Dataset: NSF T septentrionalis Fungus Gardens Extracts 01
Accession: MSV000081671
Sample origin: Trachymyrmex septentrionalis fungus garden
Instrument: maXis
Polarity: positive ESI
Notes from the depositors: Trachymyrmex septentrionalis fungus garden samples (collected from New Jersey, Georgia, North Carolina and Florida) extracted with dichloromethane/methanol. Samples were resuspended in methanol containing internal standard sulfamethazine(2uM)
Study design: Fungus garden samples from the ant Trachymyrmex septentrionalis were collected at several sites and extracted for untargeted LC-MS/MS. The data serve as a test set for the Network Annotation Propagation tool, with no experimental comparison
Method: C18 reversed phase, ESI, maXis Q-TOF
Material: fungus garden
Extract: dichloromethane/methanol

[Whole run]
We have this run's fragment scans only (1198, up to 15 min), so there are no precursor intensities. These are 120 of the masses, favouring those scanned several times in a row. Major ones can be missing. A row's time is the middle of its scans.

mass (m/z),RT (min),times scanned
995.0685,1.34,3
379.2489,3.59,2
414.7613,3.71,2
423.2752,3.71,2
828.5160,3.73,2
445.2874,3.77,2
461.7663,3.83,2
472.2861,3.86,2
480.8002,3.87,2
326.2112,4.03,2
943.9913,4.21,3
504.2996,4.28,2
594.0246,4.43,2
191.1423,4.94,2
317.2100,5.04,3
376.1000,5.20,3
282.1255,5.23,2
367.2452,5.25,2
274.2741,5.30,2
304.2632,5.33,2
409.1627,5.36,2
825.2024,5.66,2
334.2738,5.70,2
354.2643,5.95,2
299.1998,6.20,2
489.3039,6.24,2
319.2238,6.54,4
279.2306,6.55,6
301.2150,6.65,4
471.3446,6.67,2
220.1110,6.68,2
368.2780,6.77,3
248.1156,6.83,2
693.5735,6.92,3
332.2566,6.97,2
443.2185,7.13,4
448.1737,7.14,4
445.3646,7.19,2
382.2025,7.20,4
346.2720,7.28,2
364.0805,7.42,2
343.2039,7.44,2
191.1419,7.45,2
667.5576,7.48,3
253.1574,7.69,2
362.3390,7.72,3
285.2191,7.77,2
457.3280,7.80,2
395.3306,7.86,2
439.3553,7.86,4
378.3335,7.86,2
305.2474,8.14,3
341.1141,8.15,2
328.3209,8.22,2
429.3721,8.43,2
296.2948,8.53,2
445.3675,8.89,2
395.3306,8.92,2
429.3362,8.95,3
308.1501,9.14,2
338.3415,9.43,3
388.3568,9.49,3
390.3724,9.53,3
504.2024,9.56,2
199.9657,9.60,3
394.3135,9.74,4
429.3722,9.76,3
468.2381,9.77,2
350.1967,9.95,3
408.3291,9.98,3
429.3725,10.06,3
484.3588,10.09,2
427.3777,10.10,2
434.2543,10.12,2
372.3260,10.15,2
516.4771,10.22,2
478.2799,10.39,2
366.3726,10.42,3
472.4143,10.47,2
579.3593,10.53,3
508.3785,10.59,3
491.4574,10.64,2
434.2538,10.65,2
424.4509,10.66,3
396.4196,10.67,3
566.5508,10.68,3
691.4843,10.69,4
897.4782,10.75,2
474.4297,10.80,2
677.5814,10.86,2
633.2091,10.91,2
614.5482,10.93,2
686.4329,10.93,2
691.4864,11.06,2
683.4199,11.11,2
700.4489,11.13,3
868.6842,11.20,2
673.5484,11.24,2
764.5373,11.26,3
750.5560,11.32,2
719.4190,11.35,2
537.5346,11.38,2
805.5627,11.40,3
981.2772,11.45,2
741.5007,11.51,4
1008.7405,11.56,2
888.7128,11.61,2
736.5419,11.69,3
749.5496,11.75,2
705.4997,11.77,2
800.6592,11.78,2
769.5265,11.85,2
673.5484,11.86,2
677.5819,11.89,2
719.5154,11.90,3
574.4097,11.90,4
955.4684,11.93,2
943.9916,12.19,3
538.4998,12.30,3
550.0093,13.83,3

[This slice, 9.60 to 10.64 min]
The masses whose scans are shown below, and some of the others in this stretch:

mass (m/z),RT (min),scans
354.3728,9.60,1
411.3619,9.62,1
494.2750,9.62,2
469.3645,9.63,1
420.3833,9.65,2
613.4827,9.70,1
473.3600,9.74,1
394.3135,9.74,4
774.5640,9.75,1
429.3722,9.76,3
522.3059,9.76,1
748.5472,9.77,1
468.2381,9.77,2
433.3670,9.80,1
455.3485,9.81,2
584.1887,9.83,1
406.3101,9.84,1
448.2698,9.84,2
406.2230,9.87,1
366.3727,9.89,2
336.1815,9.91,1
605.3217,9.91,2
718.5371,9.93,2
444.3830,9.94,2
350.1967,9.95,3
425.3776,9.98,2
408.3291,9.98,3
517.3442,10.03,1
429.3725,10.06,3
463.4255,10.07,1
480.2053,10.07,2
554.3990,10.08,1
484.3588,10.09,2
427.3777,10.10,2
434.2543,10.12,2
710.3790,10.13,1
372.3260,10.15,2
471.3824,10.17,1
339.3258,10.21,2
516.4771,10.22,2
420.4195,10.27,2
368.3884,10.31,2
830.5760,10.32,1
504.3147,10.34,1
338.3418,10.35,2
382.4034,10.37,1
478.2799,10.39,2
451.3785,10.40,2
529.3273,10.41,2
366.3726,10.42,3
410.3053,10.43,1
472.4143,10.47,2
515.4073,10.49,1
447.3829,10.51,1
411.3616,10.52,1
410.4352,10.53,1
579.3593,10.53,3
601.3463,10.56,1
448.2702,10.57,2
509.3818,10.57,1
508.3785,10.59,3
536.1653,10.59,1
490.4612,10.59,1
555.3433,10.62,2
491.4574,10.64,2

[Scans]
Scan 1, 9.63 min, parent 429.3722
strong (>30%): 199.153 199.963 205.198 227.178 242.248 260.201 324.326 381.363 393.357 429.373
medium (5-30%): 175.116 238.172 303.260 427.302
Tentative composition C29H49O2+. Much of the strong signal is not assigned to this ion.

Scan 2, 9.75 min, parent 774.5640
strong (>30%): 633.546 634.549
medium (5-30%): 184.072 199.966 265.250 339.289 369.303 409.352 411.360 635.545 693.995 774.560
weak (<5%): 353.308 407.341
The ion is C42H81NO9P+.
Assigned peaks:
184.072 C5H15NO4P+
339.289 C21H39O3+
633.546 C40H73O5+
774.560 C42H81NO9P+ precursor

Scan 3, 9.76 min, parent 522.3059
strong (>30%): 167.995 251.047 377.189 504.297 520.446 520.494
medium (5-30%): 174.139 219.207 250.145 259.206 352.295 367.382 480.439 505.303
Tentative composition C28H44NO8+.

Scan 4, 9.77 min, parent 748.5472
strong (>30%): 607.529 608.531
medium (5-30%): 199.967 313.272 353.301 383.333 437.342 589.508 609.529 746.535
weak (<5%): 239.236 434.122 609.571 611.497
Tentative composition C40H79NO9P+. Class: Glycerophospholipids.
Assigned peaks:
239.236 C16H31O+
607.529 C38H71O5+

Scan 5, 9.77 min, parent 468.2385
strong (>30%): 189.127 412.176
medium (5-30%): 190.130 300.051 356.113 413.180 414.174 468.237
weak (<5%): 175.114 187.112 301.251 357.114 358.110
Tentative composition C27H34NO6+. A better scan would help confirm this.
Assigned peaks:
189.127 C13H17O+
300.051 C15H10NO6+
356.113 C19H18NO6+
412.176 C23H26NO6+ (loss of C4H8)
468.237 C27H34NO6+ precursor

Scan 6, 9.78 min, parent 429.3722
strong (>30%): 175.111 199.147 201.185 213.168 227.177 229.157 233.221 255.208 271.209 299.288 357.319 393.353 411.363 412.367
The ion is C29H49O2+. Much of the strong signal is not assigned to this ion.

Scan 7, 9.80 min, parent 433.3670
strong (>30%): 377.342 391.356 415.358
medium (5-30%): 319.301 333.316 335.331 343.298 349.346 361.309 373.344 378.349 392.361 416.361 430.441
Tentative composition C28H49O3+.
Assigned peaks:
333.316 C23H41O+
335.331 C23H43O+ (loss of C5H6O2)
343.298 C24H39O+ (loss of C4H10O2)
349.346 C24H45O+ (loss of C4H4O2)
361.309 C24H41O2+ (loss of C4H8O)
377.342 C25H45O2+ (loss of C3H4O)
391.356 C26H47O2+ (loss of C2H2O)
415.358 C28H47O2+ (loss of H2O)

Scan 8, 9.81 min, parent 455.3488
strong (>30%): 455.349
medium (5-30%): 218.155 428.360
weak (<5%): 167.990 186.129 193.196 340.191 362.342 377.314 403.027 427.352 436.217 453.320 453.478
Tentative composition C28H48NaO3+. This ion alone may not settle the call.

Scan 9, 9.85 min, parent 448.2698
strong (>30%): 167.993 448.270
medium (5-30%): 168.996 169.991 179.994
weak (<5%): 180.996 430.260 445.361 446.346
Tentative composition C26H42NOS2+.
Assigned peaks:
167.993 C7H6NS2+
179.994 C8H6NS2+
448.270 C26H42NOS2+ precursor

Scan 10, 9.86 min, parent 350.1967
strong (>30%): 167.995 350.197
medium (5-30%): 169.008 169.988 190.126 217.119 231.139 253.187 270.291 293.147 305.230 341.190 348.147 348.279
The ion is C20H32NS2+. A better scan would help confirm this.

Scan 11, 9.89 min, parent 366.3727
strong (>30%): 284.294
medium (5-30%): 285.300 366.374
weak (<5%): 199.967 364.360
Tentatively N-cyclohexyloctadecanamide, CCCCCCCCCCCCCCCCCC(=O)NC1CCCCC1 or a related isomer (C24H47NO, [M+H]+).
Assigned peaks:
284.294 C18H38NO+ (loss of C6H10)
366.374 C24H48NO+ precursor

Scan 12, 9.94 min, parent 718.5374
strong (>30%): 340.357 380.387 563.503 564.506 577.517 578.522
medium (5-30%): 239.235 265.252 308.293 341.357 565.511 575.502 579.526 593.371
[M+H]+ of PE 34:1, C39H76NO8P (rule-based lipid annotation). Sum composition; the individual chains are not resolved.
Assigned peaks:
265.252 C18H33O+
308.293 C20H38NO+
340.357 C22H46NO+
380.387 C25H50NO+
563.503 C36H67O4+
575.502 C37H67O4+
577.517 C37H69O4+

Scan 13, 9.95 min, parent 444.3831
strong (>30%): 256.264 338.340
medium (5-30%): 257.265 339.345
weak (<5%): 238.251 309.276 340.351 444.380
Candidate ion formulas, none certain: C29H50NO2+ 0.78. If right, neutral C29H49NO2, [M+H]+. Assuming C29H50NO2+: fragment formulas: 338.340 C22H44NO+, 256.264 C16H34NO+.

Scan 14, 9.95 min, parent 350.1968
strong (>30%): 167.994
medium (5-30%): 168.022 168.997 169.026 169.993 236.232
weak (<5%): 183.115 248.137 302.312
Likely formula C20H31NS2 ([M+H]+, ion C20H32NS2+). Class: Benzothiazoles. A better scan would help confirm this.
Assigned peaks:
167.994 C7H6NS2+
Chance of each structure for C20H31NS2 [M+H]+:
CCCCCCCCCCCCCSc1nc2ccccc2s1 (in silico), p=12%
other, p=88%

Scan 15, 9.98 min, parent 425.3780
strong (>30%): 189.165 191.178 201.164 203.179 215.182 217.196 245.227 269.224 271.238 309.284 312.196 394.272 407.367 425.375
The ion is C30H49O+. A better scan would help confirm this.

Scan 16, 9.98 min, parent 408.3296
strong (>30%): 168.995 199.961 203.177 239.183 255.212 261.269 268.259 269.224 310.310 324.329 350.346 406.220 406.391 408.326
Not annotated.

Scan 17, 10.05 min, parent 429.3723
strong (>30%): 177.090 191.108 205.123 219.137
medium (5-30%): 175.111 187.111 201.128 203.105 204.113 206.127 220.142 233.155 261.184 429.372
The ion is C29H49O2+.
Assigned peaks:
175.111 C12H15O+
177.090 C11H13O2+
187.111 C13H15O+
201.128 C14H17O+
219.137 C14H19O2+
261.184 C17H25O2+
429.372 C29H49O2+ precursor
Chance of each structure:
Cc1c(C)c2c(c(C)c1O)C=CC(C)(CCCC(C)CCCC(C)CCCC(C)C)O2 as [M+H]+, p=14%
Tocopherylquinone, CC1=C(C)C(=O)C(CCC(C)(O)CCCC(C)CCCC(C)CCCC(C)C)=C(C)C1=O as [M+H-H2O]+, p=4%
other, p=82%

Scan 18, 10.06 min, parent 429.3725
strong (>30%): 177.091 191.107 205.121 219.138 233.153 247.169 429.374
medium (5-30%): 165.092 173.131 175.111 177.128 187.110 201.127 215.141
The ion is C29H49O2+.
Assigned peaks:
165.092 C10H13O2+
175.111 C12H15O+
177.091 C11H13O2+
177.128 C12H17O+
191.107 C12H15O2+
201.127 C14H17O+
205.121 C13H17O2+
219.138 C14H19O2+
233.153 C15H21O2+
247.169 C16H23O2+
429.374 C29H49O2+ precursor
Chance of each structure:
Cc1c(C)c2c(c(C)c1O)C=CC(C)(CCCC(C)CCCC(C)CCCC(C)C)O2 as [M+H]+, p=14%
Tocopherylquinone, CC1=C(C)C(=O)C(CCC(C)(O)CCCC(C)CCCC(C)CCCC(C)C)=C(C)C1=O as [M+H-H2O]+, p=4%
other, p=82%

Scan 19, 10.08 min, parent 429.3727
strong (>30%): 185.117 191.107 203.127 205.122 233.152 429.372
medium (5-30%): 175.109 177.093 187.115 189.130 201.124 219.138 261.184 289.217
The ion is C29H49O2+.

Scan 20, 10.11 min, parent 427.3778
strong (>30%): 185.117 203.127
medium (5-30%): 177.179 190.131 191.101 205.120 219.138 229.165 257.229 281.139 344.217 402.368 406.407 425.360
Likely formula C26H50O4 ([M+H]+, ion C26H51O4+).

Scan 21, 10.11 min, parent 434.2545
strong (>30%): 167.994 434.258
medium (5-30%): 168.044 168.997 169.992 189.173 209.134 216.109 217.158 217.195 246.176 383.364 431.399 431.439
Tentative composition C24H36NO6+. A better scan would help confirm this.

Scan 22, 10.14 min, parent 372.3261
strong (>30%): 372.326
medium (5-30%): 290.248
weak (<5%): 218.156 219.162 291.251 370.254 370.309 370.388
Likely formula C25H41NO ([M+H]+, ion C25H42NO+).
Assigned peaks:
290.248 C19H32NO+ (loss of C6H10)
372.326 C25H42NO+ precursor

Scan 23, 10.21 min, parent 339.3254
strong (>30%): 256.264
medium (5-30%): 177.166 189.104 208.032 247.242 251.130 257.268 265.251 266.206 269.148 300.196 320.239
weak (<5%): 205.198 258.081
Tentative composition C22H43O2+. A better scan would help confirm this. Much of the strong signal is not assigned to this ion.

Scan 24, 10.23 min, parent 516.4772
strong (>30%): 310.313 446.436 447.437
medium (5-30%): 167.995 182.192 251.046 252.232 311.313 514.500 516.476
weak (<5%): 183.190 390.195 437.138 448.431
Tentative composition C34H62NO2+. A better scan would help confirm this.

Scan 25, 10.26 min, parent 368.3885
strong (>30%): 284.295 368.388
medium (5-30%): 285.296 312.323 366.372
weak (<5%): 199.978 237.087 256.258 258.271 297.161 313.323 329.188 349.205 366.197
Likely formula C24H49NO ([M+H]+, ion C24H50NO+). Class: Fatty Acyls. A better scan would help confirm this.
Assigned peaks:
284.295 C18H38NO+ (loss of C6H12)
368.388 C24H50NO+ precursor

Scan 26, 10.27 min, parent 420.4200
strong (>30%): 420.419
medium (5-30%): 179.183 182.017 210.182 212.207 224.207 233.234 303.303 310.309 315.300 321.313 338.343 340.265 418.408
Tentative composition C28H54NO+. A better scan would help confirm this.

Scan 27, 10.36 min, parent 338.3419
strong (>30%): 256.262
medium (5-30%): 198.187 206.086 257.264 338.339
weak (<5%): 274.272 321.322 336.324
Likely formula C22H43NO ([M+H]+, ion C22H44NO+). A better scan would help confirm this.
Assigned peaks:
256.262 C16H34NO+ (loss of C6H10)
338.339 C22H44NO+ precursor
Chance of each structure for C22H43NO [M+H]+:
N-cyclohexylhexadecanamide, CCCCCCCCCCCCCCCC(=O)NC1CCCCC1, p=31%
other, p=69%

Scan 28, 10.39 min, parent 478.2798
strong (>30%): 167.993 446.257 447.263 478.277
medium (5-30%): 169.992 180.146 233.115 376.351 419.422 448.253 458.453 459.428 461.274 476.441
Tentative composition C26H40NO7+.

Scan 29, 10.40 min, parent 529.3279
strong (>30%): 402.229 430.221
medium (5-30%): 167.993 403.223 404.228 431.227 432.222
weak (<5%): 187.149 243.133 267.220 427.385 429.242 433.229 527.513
Candidate ion formulas, none certain: C30H45N2O6+ 0.11.

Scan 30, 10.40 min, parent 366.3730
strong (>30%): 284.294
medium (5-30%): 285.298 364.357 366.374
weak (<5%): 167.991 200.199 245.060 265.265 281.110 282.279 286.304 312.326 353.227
Tentatively N-cyclohexyloctadecanamide, CCCCCCCCCCCCCCCCCC(=O)NC1CCCCC1 or a related isomer (C24H47NO, [M+H]+).
Assigned peaks:
284.294 C18H38NO+ (loss of C6H10)
366.374 C24H48NO+ precursor

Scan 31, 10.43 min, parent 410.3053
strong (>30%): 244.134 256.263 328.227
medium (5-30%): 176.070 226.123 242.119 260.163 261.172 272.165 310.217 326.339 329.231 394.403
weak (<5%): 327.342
The ion is C27H40NO2+.
Assigned peaks:
176.070 C10H10NO2+
226.123 C15H16NO+
256.263 C16H34NO+
272.165 C17H22NO2+
310.217 C21H28NO+
328.227 C21H30NO2+ (loss of C6H10)

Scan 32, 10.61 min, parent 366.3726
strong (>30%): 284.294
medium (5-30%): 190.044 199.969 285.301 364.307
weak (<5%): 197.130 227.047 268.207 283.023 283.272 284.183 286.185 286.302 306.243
The ion is C24H48NO+. A better scan would help confirm this.
Assigned peaks:
284.294 C18H38NO+ (loss of C6H10)

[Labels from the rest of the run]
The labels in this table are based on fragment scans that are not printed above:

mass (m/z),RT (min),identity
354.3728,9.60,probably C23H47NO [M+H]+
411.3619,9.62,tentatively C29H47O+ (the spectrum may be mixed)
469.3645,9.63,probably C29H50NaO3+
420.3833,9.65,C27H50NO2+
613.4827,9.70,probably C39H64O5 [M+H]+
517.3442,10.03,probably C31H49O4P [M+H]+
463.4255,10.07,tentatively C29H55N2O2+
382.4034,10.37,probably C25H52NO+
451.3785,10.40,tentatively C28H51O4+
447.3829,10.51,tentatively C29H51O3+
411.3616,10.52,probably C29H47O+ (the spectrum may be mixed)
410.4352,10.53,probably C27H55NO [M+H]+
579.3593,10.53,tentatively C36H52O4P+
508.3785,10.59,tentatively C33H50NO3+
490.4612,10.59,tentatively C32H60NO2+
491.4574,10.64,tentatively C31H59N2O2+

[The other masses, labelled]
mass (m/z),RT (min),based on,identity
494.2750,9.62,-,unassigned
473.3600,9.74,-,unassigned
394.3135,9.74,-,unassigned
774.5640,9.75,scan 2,C42H81NO9P+
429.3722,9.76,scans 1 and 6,tentatively C29H49O2+ (the spectrum may be mixed)
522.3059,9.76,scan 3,tentatively C28H44NO8+
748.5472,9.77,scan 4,tentatively C40H79NO9P+
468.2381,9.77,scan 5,tentatively C27H34NO6+
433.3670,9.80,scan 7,tentatively C28H49O3+
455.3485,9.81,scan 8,tentatively C28H48NaO3+
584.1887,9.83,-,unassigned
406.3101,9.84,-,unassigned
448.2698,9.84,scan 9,tentatively C26H42NOS2+
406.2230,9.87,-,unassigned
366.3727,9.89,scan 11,"tentatively N-cyclohexyloctadecanamide or an isomer, C24H47NO [M+H]+, usually a lab contaminant"
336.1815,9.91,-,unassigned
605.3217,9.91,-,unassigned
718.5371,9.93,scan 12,"PE 34:1, C39H76NO8P [M+H]+"
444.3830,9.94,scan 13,unassigned
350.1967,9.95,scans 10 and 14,probably C20H31NS2 [M+H]+
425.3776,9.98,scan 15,probably C30H49O+
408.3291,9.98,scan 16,unassigned
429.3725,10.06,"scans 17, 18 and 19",C29H49O2+
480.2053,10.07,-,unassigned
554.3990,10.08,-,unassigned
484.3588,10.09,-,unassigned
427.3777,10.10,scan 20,probably C26H50O4 [M+H]+
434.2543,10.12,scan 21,tentatively C24H36NO6+
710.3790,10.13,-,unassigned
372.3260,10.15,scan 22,probably C25H41NO [M+H]+
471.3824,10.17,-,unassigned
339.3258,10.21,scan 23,tentatively C22H43O2+ (the spectrum may be mixed)
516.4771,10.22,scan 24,tentatively C34H62NO2+
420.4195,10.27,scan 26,tentatively C28H54NO+
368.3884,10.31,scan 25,probably C24H49NO [M+H]+
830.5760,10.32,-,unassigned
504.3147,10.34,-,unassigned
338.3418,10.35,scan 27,probably C22H43NO [M+H]+
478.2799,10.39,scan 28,tentatively C26H40NO7+
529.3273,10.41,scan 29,unassigned
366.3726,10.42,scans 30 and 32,"tentatively N-cyclohexyloctadecanamide or an isomer, C24H47NO [M+H]+, usually a lab contaminant"
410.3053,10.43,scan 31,C27H40NO2+
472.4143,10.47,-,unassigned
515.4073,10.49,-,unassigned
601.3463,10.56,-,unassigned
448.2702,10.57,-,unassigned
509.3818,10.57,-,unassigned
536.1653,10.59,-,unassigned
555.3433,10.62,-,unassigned